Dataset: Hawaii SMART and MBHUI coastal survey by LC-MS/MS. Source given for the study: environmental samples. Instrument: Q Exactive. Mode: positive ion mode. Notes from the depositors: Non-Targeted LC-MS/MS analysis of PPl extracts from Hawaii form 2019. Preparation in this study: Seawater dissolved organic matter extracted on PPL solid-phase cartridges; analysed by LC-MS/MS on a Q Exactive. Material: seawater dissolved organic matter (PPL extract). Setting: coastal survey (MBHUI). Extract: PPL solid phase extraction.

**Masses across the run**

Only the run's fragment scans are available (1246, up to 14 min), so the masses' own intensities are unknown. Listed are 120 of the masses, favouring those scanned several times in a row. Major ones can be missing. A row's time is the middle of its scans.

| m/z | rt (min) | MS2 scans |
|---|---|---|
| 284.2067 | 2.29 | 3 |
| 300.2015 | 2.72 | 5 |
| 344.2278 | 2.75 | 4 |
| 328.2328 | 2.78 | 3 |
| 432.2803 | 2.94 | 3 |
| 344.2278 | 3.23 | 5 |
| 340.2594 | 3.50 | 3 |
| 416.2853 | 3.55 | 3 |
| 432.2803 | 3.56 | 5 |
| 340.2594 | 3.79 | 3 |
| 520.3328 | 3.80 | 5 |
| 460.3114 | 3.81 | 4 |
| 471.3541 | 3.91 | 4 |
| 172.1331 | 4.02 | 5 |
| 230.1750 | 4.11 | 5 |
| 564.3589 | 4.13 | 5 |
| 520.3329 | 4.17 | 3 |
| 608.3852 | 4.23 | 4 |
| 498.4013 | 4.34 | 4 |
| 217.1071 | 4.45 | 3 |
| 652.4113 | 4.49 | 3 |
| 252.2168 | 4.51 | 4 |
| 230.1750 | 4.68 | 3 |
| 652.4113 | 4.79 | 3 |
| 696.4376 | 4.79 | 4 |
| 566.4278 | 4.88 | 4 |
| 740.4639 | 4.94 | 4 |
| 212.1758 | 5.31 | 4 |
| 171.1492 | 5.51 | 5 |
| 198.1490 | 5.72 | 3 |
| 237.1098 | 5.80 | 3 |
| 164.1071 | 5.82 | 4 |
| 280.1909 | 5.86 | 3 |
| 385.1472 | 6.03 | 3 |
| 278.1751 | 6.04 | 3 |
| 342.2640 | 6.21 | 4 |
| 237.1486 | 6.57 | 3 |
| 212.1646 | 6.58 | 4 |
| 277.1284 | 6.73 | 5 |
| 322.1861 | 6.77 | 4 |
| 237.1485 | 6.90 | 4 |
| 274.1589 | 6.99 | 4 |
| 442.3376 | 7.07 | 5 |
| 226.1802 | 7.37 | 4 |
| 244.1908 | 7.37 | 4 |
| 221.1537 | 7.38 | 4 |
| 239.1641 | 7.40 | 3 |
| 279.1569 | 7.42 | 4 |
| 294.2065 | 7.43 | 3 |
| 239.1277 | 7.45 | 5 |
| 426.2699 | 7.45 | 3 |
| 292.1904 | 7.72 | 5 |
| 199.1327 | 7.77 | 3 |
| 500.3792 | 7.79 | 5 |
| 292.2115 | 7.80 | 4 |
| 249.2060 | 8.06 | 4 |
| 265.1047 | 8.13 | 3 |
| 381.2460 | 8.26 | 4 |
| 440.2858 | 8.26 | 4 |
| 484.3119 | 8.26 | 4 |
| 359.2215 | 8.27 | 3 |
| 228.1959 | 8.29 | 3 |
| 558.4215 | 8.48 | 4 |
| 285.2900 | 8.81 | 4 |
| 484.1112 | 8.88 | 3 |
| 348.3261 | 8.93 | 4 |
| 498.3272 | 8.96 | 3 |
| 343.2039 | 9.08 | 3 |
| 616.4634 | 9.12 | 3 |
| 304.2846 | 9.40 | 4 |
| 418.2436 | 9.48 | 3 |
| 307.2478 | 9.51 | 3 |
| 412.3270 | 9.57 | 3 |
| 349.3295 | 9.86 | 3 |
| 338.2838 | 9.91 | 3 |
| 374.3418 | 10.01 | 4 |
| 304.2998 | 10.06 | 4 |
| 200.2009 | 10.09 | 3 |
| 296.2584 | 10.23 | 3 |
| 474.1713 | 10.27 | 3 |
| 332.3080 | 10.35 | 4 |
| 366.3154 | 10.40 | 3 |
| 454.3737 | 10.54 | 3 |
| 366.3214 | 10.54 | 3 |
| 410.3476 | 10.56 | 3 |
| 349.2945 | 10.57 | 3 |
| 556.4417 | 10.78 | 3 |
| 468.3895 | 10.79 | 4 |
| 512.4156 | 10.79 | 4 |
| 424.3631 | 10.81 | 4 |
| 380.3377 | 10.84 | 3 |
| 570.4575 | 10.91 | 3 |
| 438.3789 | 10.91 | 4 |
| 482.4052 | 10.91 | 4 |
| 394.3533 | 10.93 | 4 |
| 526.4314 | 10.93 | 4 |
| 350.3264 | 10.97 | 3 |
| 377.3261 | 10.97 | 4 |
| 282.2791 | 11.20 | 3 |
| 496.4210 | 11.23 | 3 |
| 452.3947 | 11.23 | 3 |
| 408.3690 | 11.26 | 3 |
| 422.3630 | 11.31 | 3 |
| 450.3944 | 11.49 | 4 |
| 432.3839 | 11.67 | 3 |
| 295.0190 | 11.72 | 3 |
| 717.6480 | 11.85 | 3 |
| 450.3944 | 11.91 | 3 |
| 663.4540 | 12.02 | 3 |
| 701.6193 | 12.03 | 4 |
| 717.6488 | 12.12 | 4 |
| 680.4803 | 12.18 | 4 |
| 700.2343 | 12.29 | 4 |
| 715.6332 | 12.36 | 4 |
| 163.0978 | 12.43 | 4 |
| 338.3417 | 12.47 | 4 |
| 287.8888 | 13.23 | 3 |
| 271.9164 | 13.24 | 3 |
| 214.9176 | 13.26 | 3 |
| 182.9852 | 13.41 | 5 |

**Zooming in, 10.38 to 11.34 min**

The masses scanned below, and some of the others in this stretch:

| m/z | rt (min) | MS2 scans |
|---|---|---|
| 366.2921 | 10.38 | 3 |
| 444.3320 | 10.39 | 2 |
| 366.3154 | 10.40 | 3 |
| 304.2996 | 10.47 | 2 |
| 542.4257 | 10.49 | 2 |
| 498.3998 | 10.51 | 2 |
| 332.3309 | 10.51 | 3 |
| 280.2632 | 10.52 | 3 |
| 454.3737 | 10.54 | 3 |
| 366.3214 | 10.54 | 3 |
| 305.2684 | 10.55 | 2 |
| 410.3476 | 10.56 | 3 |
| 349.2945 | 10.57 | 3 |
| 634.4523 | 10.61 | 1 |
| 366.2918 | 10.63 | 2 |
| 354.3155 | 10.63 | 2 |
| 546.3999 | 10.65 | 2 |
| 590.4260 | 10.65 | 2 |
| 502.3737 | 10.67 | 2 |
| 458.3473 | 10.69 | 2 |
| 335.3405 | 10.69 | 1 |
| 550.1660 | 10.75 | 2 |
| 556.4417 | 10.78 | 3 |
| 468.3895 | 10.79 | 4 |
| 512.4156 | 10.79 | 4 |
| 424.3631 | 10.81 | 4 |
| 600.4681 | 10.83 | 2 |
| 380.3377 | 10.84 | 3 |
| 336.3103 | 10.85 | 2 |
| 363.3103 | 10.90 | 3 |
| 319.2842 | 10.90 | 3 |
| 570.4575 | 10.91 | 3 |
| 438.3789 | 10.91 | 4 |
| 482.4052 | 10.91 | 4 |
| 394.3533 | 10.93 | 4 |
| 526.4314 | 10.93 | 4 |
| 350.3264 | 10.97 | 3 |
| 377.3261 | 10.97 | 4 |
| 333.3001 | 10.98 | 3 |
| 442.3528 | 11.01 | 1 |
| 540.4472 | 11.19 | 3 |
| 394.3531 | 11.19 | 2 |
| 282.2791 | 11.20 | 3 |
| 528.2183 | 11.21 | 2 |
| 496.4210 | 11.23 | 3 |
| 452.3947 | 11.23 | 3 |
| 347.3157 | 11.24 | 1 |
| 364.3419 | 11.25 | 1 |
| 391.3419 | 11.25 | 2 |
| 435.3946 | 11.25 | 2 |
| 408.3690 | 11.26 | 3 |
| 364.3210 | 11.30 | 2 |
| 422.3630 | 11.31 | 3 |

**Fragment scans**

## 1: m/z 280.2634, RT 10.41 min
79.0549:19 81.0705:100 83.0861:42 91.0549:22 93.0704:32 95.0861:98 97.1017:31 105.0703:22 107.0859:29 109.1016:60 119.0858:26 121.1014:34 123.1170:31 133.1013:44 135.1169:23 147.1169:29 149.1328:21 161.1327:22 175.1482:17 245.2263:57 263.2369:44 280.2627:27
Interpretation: Ion formula C18H34NO+; adduct and structure open. Confidence 0.99.
Peak assignments:
- m/z 79.0549 C6H7+
- m/z 81.0705 C6H9+
- m/z 83.0861 C6H11+
- m/z 91.0549 C7H7+
- m/z 93.0704 C7H9+
- m/z 95.0861 C7H11+
- m/z 97.1017 C7H13+
- m/z 105.0703 C8H9+
- m/z 107.0859 C8H11+
- m/z 109.1016 C8H13+
- m/z 119.0858 C9H11+
- m/z 121.1014 C9H13+
- m/z 123.1170 C9H15+
- m/z 133.1013 C10H13+
- m/z 135.1169 C10H15+
- m/z 147.1169 C11H15+
- m/z 149.1328 C11H17+
- m/z 245.2263 C18H29+
- m/z 263.2369 C18H31O+
- m/z 280.2627 C18H34NO+ (precursor)

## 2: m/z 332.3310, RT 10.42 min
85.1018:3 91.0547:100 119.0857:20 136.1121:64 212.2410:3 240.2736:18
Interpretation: Ion formula C23H42N+; adduct and structure open. Confidence 1.00. Likely class: Benzene and substituted derivatives.
Peak assignments:
- m/z 91.0547 C7H7+
- m/z 119.0857 C9H11+
- m/z 136.1121 C9H14N+

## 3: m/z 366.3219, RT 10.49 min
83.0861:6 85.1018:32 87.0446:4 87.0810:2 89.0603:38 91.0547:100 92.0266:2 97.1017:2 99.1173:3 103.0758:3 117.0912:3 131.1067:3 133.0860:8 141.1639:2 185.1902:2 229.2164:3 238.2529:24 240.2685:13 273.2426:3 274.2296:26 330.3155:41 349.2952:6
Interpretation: Ion formula C19H44NO5+; adduct and structure open. Confidence 0.99. Likely class: Organooxygen compounds.
Peak assignments:
- m/z 83.0861 C6H11+
- m/z 85.1018 C6H13+
- m/z 91.0547 C7H7+
- m/z 238.2529 C16H32N+
- m/z 240.2685 C16H34N+
- m/z 349.2952 C19H41O5+

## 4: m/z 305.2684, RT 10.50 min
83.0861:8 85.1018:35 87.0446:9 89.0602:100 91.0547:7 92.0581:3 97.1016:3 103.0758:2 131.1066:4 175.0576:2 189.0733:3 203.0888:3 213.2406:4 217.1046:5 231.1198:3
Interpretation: Likely formula C17H36O4 ([M+H]+, ion C17H37O4+). Confidence 0.98. Likely class: Organooxygen compounds.
Candidates for C17H36O4 [M+H]+, with the chance of each:
- CCCCCCCCCCOCCOCCOCC(C)O (in silico): 0.17
- CCCCCCCCCCOCCOCCOCCCO (in silico): 0.03
- something else: 0.80
Peak assignments:
- m/z 83.0861 C6H11+
- m/z 85.1018 C6H13+
- m/z 87.0446 C4H7O2+
- m/z 91.0547 C7H7+
- m/z 131.1066 C7H15O2+

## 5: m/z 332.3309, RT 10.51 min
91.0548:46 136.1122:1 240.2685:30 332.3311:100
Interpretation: Benzyl-dimethyl-tetradecylammonium, CCCCCCCCCCCCCC[N+](C)(C)Cc1ccccc1 or a close isomer (C23H42N, [M]+). Confidence 0.99.
Peak assignments:
- m/z 91.0548 C7H7+
- m/z 240.2685 C16H34N+
- m/z 332.3311 C23H42N+ (precursor)

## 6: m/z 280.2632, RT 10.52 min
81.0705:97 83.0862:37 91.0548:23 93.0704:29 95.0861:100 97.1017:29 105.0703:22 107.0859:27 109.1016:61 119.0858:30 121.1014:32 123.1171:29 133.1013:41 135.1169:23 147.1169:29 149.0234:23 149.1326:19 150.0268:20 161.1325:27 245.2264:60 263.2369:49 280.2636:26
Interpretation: Ion formula C18H34NO+; adduct and structure open. Confidence 0.99.
Peak assignments:
- m/z 81.0705 C6H9+
- m/z 83.0862 C6H11+
- m/z 91.0548 C7H7+
- m/z 93.0704 C7H9+
- m/z 95.0861 C7H11+
- m/z 97.1017 C7H13+
- m/z 105.0703 C8H9+
- m/z 107.0859 C8H11+
- m/z 109.1016 C8H13+
- m/z 119.0858 C9H11+
- m/z 121.1014 C9H13+
- m/z 123.1171 C9H15+
- m/z 133.1013 C10H13+
- m/z 135.1169 C10H15+
- m/z 147.1169 C11H15+
- m/z 149.1326 C11H17+
- m/z 245.2264 C18H29+
- m/z 263.2369 C18H31O+
- m/z 280.2636 C18H34NO+ (precursor)

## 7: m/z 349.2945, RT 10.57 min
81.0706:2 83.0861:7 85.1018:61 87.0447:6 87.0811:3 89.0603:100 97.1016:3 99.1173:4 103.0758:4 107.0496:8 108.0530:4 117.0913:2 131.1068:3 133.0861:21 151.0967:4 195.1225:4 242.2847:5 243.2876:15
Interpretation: Ion formula C19H41O5+; adduct and structure open. Confidence 1.00. Likely class: Organooxygen compounds.
Peak assignments:
- m/z 83.0861 C6H11+
- m/z 85.1018 C6H13+
- m/z 87.0447 C4H7O2+
- m/z 107.0496 C7H7O+
- m/z 195.1225 C8H19O5+

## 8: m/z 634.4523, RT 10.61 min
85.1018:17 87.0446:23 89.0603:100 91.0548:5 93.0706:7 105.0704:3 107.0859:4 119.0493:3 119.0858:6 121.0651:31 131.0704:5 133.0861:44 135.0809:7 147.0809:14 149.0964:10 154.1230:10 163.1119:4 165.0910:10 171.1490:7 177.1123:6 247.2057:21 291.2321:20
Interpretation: Ion formula C33H64NO10+; adduct and structure open. Confidence 1.00.
Peak assignments:
- m/z 85.1018 C6H13+
- m/z 87.0446 C4H7O2+
- m/z 89.0603 C4H9O2+
- m/z 91.0548 C7H7+
- m/z 93.0706 C7H9+
- m/z 119.0858 C9H11+
- m/z 121.0651 C8H9O+
- m/z 131.0704 C6H11O3+
- m/z 133.0861 C6H13O3+
- m/z 135.0809 C9H11O+
- m/z 147.0809 C10H11O+
- m/z 149.0964 C10H13O+
- m/z 154.1230 C9H16NO+
- m/z 165.0910 C10H13O2+
- m/z 177.1123 C8H17O4+
- m/z 247.2057 C17H27O+
- m/z 291.2321 C19H31O2+

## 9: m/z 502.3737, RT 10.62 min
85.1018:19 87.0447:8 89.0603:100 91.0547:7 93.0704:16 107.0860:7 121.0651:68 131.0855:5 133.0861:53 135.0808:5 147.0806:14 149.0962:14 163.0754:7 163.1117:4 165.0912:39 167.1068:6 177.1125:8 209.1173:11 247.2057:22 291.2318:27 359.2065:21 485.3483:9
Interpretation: Ion formula C27H52NO7+; adduct and structure open. Confidence 1.00. Likely class: Benzene and substituted derivatives.
Peak assignments:
- m/z 85.1018 C6H13+
- m/z 87.0447 C4H7O2+
- m/z 91.0547 C7H7+
- m/z 93.0704 C7H9+
- m/z 107.0860 C8H11+
- m/z 121.0651 C8H9O+
- m/z 131.0855 C10H11+
- m/z 135.0808 C9H11O+
- m/z 147.0806 C10H11O+
- m/z 149.0962 C10H13O+
- m/z 163.0754 C10H11O2+
- m/z 163.1117 C11H15O+
- m/z 165.0912 C10H13O2+
- m/z 167.1068 C10H15O2+
- m/z 209.1173 C12H17O3+
- m/z 247.2057 C17H27O+
- m/z 359.2065 C18H31O7+
- m/z 485.3483 C27H49O7+

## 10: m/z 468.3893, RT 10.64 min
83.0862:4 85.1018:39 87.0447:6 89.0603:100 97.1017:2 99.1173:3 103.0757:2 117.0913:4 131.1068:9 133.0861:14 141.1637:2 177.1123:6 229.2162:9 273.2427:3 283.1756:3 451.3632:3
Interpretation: Likely formula C24H50O7 ([M+NH4]+, ion C24H54NO7+). Confidence 0.99. Likely class: Organooxygen compounds.
Peak assignments:
- m/z 83.0862 C6H11+
- m/z 85.1018 C6H13+
- m/z 87.0447 C4H7O2+
- m/z 131.1068 C7H15O2+
- m/z 229.2162 C14H29O2+

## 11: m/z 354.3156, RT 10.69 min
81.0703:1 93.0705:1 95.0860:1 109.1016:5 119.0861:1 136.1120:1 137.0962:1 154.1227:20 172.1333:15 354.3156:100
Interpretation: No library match. No confident formula. By mass alone: 154.1227 C9H16NO+, 137.0962 C9H13O+, 119.0861 C9H11+, 109.1016 C8H13+, 95.0860 C7H11+.

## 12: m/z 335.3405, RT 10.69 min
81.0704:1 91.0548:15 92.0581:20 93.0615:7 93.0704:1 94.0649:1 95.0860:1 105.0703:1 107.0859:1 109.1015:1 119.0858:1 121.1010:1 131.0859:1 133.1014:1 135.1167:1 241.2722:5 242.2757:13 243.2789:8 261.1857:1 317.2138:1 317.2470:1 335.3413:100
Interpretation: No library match. No confident formula. By mass alone: 133.1014 C10H13+, 109.1015 C8H13+, 95.0860 C7H11+, 91.0548 C7H7+, 81.0704 C6H9+. Commonly read as 91.0548 (benzyl or tropylium), though other structures fit.

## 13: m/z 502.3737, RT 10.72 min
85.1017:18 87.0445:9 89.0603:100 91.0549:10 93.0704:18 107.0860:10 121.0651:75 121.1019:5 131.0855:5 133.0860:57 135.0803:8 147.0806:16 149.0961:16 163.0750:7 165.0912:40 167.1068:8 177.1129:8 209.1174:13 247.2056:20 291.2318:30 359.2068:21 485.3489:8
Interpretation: Ion formula C27H52NO7+; adduct and structure open. Confidence 1.00.
Peak assignments:
- m/z 85.1017 C6H13+
- m/z 87.0445 C4H7O2+
- m/z 91.0549 C7H7+
- m/z 93.0704 C7H9+
- m/z 107.0860 C8H11+
- m/z 121.0651 C8H9O+
- m/z 121.1019 C9H13+
- m/z 131.0855 C10H11+
- m/z 135.0803 C9H11O+
- m/z 147.0806 C10H11O+
- m/z 149.0961 C10H13O+
- m/z 163.0750 C10H11O2+
- m/z 165.0912 C10H13O2+
- m/z 167.1068 C10H15O2+
- m/z 209.1174 C12H17O3+
- m/z 247.2056 C17H27O+
- m/z 359.2068 C18H31O7+
- m/z 485.3489 C27H49O7+

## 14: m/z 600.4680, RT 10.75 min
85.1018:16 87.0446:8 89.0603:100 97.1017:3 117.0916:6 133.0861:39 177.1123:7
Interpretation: Formula C30H62O10, ion [M+NH4]+. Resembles Polidocanol (CCCCCCCCCCCCOCCOCCOCCOCCOCCOCCOCCOCCOCCO) but not peak for peak; possibly an isomer. Chain, branch and double-bond positions are not determined.
Peak assignments:
- m/z 85.1018 C6H13+
- m/z 87.0446 C4H7O2+
- m/z 89.0603 C4H9O2+
- m/z 97.1017 C7H13+
- m/z 117.0916 C6H13O2+
- m/z 133.0861 C6H13O3+
- m/z 177.1123 C8H17O4+

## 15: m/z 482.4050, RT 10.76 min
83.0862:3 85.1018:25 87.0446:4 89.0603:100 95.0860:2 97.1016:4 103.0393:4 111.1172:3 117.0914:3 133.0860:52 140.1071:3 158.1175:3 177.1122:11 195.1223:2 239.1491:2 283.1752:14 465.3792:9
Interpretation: Likely formula C25H52O7 ([M+NH4]+, ion C25H56NO7+). Confidence 0.98.
Peak assignments:
- m/z 85.1018 C6H13+
- m/z 87.0446 C4H7O2+
- m/z 103.0393 C4H7O3+
- m/z 283.1752 C12H27O7+
- m/z 465.3792 C25H53O7+

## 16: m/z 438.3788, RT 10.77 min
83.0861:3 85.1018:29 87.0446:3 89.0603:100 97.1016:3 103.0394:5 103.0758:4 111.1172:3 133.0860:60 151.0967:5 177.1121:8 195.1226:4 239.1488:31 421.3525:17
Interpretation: Likely formula C23H48O6 ([M+NH4]+, ion C23H52NO6+). Confidence 0.99.
Peak assignments:
- m/z 85.1018 C6H13+
- m/z 103.0394 C4H7O3+
- m/z 151.0967 C6H15O4+
- m/z 239.1488 C10H23O6+
- m/z 421.3525 C23H49O6+

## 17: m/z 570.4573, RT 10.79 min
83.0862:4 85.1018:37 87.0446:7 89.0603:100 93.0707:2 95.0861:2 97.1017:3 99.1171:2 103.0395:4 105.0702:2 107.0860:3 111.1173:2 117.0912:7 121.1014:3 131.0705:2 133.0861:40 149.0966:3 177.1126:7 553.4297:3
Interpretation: Likely formula C29H60O9 ([M+NH4]+, ion C29H64NO9+). Confidence 0.95. Likely class: Organooxygen compounds.
Peak assignments:
- m/z 83.0862 C6H11+
- m/z 85.1018 C6H13+
- m/z 87.0446 C4H7O2+
- m/z 89.0603 C4H9O2+
- m/z 103.0395 C4H7O3+
- m/z 117.0912 C6H13O2+
- m/z 133.0861 C6H13O3+
- m/z 177.1126 C8H17O4+

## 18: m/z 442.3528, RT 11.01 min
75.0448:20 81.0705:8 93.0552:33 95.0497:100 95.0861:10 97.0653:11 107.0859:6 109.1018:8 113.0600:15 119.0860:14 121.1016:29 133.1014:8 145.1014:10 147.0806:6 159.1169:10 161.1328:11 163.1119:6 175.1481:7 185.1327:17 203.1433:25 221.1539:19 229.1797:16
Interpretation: Ion formula C25H48NO5+; adduct and structure open. Confidence 0.98.
Peak assignments:
- m/z 75.0448 C3H7O2+
- m/z 81.0705 C6H9+
- m/z 93.0552 C3H9O3+
- m/z 95.0497 C6H7O+
- m/z 95.0861 C7H11+
- m/z 97.0653 C6H9O+
- m/z 107.0859 C8H11+
- m/z 109.1018 C8H13+
- m/z 113.0600 C6H9O2+
- m/z 119.0860 C9H11+
- m/z 121.1016 C9H13+
- m/z 133.1014 C10H13+
- m/z 145.1014 C11H13+
- m/z 147.0806 C10H11O+
- m/z 159.1169 C12H15+
- m/z 161.1328 C12H17+
- m/z 163.1119 C11H15O+
- m/z 175.1481 C13H19+
- m/z 185.1327 C14H17+
- m/z 203.1433 C14H19O+
- m/z 221.1539 C14H21O2+
- m/z 229.1797 C13H25O3+

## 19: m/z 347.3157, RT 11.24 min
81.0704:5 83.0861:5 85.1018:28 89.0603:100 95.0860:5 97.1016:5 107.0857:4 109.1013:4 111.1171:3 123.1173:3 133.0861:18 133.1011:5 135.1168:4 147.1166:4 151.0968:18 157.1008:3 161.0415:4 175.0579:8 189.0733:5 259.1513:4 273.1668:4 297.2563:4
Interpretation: [M+H]+ of C20H42O4; a weak lead is 2-[2-(2-tetradecoxyethoxy)ethoxy]ethanol, CCCCCCCCCCCCCCOCCOCCOCCO or something close to it. Confidence 0.69.
Peak assignments:
- m/z 81.0704 C6H9+
- m/z 83.0861 C6H11+
- m/z 85.1018 C6H13+
- m/z 95.0860 C7H11+
- m/z 97.1016 C7H13+
- m/z 107.0857 C8H11+
- m/z 133.1011 C10H13+
- m/z 151.0968 C6H15O4+

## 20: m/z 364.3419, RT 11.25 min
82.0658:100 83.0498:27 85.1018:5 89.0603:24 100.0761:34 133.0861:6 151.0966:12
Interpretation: Appears at about the same time as scan 19, and the two masses fit one molecule, C20H42O4, as [M+H]+ there and [M+NH4]+ here. That would make the ion C20H46NO4+.
Peak assignments:
- m/z 83.0498 C5H7O+
- m/z 85.1018 C6H13+
- m/z 151.0966 C6H15O4+

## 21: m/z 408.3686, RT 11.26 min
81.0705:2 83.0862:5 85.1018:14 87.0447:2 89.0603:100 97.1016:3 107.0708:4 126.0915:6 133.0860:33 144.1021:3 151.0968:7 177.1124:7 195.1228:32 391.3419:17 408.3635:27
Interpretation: [M+NH4]+ of C22H46O5; a weak lead is 2-[2-[2-(2-tetradecoxyethoxy)ethoxy]ethoxy]ethanol, CCCCCCCCCCCCCCOCCOCCOCCOCCO or something close to it. Confidence 0.68.
Peak assignments:
- m/z 83.0862 C6H11+
- m/z 85.1018 C6H13+
- m/z 107.0708 C4H11O3+
- m/z 151.0968 C6H15O4+
- m/z 195.1228 C8H19O5+
- m/z 391.3419 C22H47O5+

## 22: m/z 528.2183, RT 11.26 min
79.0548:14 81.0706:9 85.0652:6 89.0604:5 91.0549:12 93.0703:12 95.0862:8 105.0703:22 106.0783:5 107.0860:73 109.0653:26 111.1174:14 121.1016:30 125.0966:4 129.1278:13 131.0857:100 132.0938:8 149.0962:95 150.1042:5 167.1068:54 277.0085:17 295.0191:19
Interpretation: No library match. No confident formula. By mass alone: 149.0962 C10H13O+, 131.0857 C10H11+, 129.1278 C8H17O+, 121.1016 C9H13+, 111.1174 C8H15+, 109.0653 C7H9O+, 107.0860 C8H11+, 105.0703 C8H9+, 95.0862 C7H11+, 93.0703 C7H9+, 91.0549 C7H7+, 85.0652 C5H9O+, 81.0706 C6H9+, 79.0548 C6H7+.

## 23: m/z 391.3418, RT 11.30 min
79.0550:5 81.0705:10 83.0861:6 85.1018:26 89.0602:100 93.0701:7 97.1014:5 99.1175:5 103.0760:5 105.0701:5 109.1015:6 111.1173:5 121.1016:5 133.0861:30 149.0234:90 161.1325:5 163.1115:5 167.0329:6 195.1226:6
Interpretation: Appears at about the same time as scan 21, and the two masses fit one molecule, C22H46O5, as [M+NH4]+ there and [M+H]+ here. The ion is then C22H47O5+.
Peak assignments:
- m/z 79.0550 C6H7+
- m/z 81.0705 C6H9+
- m/z 83.0861 C6H11+
- m/z 85.1018 C6H13+
- m/z 93.0701 C7H9+
- m/z 97.1014 C7H13+
- m/z 99.1175 C7H15+
- m/z 103.0760 C5H11O2+
- m/z 105.0701 C8H9+
- m/z 109.1015 C8H13+
- m/z 111.1173 C8H15+
- m/z 121.1016 C9H13+
- m/z 161.1325 C12H17+
- m/z 163.1115 C11H15O+
- m/z 195.1226 C8H19O5+

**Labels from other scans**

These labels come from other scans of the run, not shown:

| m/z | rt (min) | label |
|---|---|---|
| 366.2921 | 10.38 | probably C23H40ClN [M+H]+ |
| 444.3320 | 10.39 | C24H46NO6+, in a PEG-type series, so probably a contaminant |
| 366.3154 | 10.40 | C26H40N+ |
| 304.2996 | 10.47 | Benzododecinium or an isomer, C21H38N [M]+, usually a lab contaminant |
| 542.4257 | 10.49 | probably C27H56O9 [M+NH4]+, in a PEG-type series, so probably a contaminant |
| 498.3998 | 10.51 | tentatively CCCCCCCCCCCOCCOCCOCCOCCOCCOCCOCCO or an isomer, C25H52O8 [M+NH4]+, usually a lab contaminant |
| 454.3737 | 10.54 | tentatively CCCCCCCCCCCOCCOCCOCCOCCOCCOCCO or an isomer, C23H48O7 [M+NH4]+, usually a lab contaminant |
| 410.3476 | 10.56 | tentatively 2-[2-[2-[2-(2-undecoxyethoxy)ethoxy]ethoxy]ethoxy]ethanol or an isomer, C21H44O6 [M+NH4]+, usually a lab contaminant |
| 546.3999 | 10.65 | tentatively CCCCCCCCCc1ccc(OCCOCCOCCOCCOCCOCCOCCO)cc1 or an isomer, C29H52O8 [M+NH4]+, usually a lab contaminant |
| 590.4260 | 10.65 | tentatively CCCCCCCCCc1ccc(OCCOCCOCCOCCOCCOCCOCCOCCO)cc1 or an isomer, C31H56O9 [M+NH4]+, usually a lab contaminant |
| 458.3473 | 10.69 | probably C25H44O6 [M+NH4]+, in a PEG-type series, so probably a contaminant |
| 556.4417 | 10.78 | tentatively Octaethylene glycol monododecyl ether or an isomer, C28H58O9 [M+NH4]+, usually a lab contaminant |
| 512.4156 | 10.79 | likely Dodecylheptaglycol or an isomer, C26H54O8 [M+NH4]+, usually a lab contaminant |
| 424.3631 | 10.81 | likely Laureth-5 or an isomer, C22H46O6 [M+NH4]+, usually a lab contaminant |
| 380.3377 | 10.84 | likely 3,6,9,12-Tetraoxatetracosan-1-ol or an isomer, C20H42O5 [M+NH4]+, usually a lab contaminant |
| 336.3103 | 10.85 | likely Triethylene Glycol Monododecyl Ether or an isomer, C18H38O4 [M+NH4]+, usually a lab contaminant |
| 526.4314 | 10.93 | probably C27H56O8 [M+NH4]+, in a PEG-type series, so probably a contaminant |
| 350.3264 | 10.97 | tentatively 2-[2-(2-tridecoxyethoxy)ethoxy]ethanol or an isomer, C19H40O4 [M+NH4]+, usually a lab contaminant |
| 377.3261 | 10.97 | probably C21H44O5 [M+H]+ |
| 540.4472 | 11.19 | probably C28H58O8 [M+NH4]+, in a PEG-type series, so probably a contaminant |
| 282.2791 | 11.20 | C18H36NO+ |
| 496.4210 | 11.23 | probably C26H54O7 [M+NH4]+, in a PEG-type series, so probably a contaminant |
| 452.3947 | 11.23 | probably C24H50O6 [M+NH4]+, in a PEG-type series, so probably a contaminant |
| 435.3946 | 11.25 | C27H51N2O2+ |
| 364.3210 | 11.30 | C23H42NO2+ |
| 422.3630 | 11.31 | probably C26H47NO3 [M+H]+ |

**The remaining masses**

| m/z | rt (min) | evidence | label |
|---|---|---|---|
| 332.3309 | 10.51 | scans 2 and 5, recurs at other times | Benzyl-dimethyl-tetradecylammonium or an isomer, C23H42N [M]+, usually a lab contaminant (perhaps background, or a peak's tail) |
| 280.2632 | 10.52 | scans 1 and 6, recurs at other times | C18H34NO+ (perhaps background, or a peak's tail) |
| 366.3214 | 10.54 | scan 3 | C19H44NO5+, in a PEG-type series, so probably a contaminant |
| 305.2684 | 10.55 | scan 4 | probably C17H36O4 [M+H]+ |
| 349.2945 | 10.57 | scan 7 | C19H41O5+ |
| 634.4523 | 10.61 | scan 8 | C33H64NO10+, in a PEG-type series, so probably a contaminant |
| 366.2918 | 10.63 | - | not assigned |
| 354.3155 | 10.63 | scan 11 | not assigned |
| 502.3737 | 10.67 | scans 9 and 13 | C27H52NO7+, in a PEG-type series, so probably a contaminant |
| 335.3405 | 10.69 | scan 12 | not assigned |
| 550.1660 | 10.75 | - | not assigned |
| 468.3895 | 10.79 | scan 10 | probably C24H50O7 [M+NH4]+, in a PEG-type series, so probably a contaminant |
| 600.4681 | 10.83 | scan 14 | tentatively Polidocanol or an isomer, C30H62O10 [M+NH4]+, usually a lab contaminant |
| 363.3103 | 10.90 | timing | probably [M+H]+ of the molecule that gives 380.3377 (likely 3,6,9,12-Tetraoxatetracosan-1-ol or an isomer), usually a lab contaminant |
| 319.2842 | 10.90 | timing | probably [M+H]+ of the molecule that gives 336.3103 (likely Triethylene Glycol Monododecyl Ether or an isomer), usually a lab contaminant |
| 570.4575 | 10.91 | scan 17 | probably C29H60O9 [M+NH4]+, in a PEG-type series, so probably a contaminant |
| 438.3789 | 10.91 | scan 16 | probably C23H48O6 [M+NH4]+, in a PEG-type series, so probably a contaminant |
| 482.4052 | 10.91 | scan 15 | probably C25H52O7 [M+NH4]+, in a PEG-type series, so probably a contaminant |
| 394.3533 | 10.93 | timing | probably [M+NH4]+ of the molecule that gives 377.3261 (C21H44O5) |
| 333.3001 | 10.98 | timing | probably [M+H]+ of the molecule that gives 350.3264 (tentatively 2-[2-(2-tridecoxyethoxy)ethoxy]ethanol or an isomer), usually a lab contaminant |
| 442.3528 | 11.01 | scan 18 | C25H48NO5+ |
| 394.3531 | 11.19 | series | probably an ethoxylated polymer, one of a series with steps of C2H4O |
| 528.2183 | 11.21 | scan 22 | not assigned |
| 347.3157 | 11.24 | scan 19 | tentatively 2-[2-(2-tetradecoxyethoxy)ethoxy]ethanol or an isomer, C20H42O4 [M+H]+, usually a lab contaminant |
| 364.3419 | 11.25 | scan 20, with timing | probably [M+NH4]+ of the molecule that gives 347.3157 (tentatively 2-[2-(2-tetradecoxyethoxy)ethoxy]ethanol or an isomer), usually a lab contaminant |
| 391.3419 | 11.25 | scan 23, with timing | probably [M+H]+ of the molecule that gives 408.3690 (C22H46O5), usually a lab contaminant |
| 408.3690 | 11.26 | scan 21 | tentatively 2-[2-[2-(2-tetradecoxyethoxy)ethoxy]ethoxy]ethanol or an isomer, C22H46O5 [M+NH4]+, usually a lab contaminant |

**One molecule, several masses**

- At 10.84 min, 2 masses probably come from one molecule, likely 3,6,9,12-Tetraoxatetracosan-1-ol or an isomer (C20H42O5), usually a lab contaminant: 380.3377 [M+NH4]+ and 363.3103 [M+H]+.
- At 10.85 min, 2 masses probably come from one molecule, likely Triethylene Glycol Monododecyl Ether or an isomer (C18H38O4), usually a lab contaminant: 336.3103 [M+NH4]+ and 319.2842 [M+H]+.
- At 10.97 min, 2 masses probably come from one molecule, tentatively 2-[2-(2-tridecoxyethoxy)ethoxy]ethanol or an isomer (C19H40O4), usually a lab contaminant: 350.3264 [M+NH4]+ and 333.3001 [M+H]+.
- At 10.97 min, 2 masses probably come from one molecule, C21H44O5: 377.3261 [M+H]+ and 394.3533 [M+NH4]+.
- At 11.24 min, 2 masses probably come from one molecule, tentatively 2-[2-(2-tetradecoxyethoxy)ethoxy]ethanol or an isomer (C20H42O4), usually a lab contaminant: 347.3157 [M+H]+ and 364.3419 [M+NH4]+.
- At 11.26 min, 2 masses probably come from one molecule, tentatively 2-[2-[2-(2-tetradecoxyethoxy)ethoxy]ethoxy]ethanol or an isomer (C22H46O5), usually a lab contaminant: 408.3690 [M+NH4]+ and 391.3419 [M+H]+.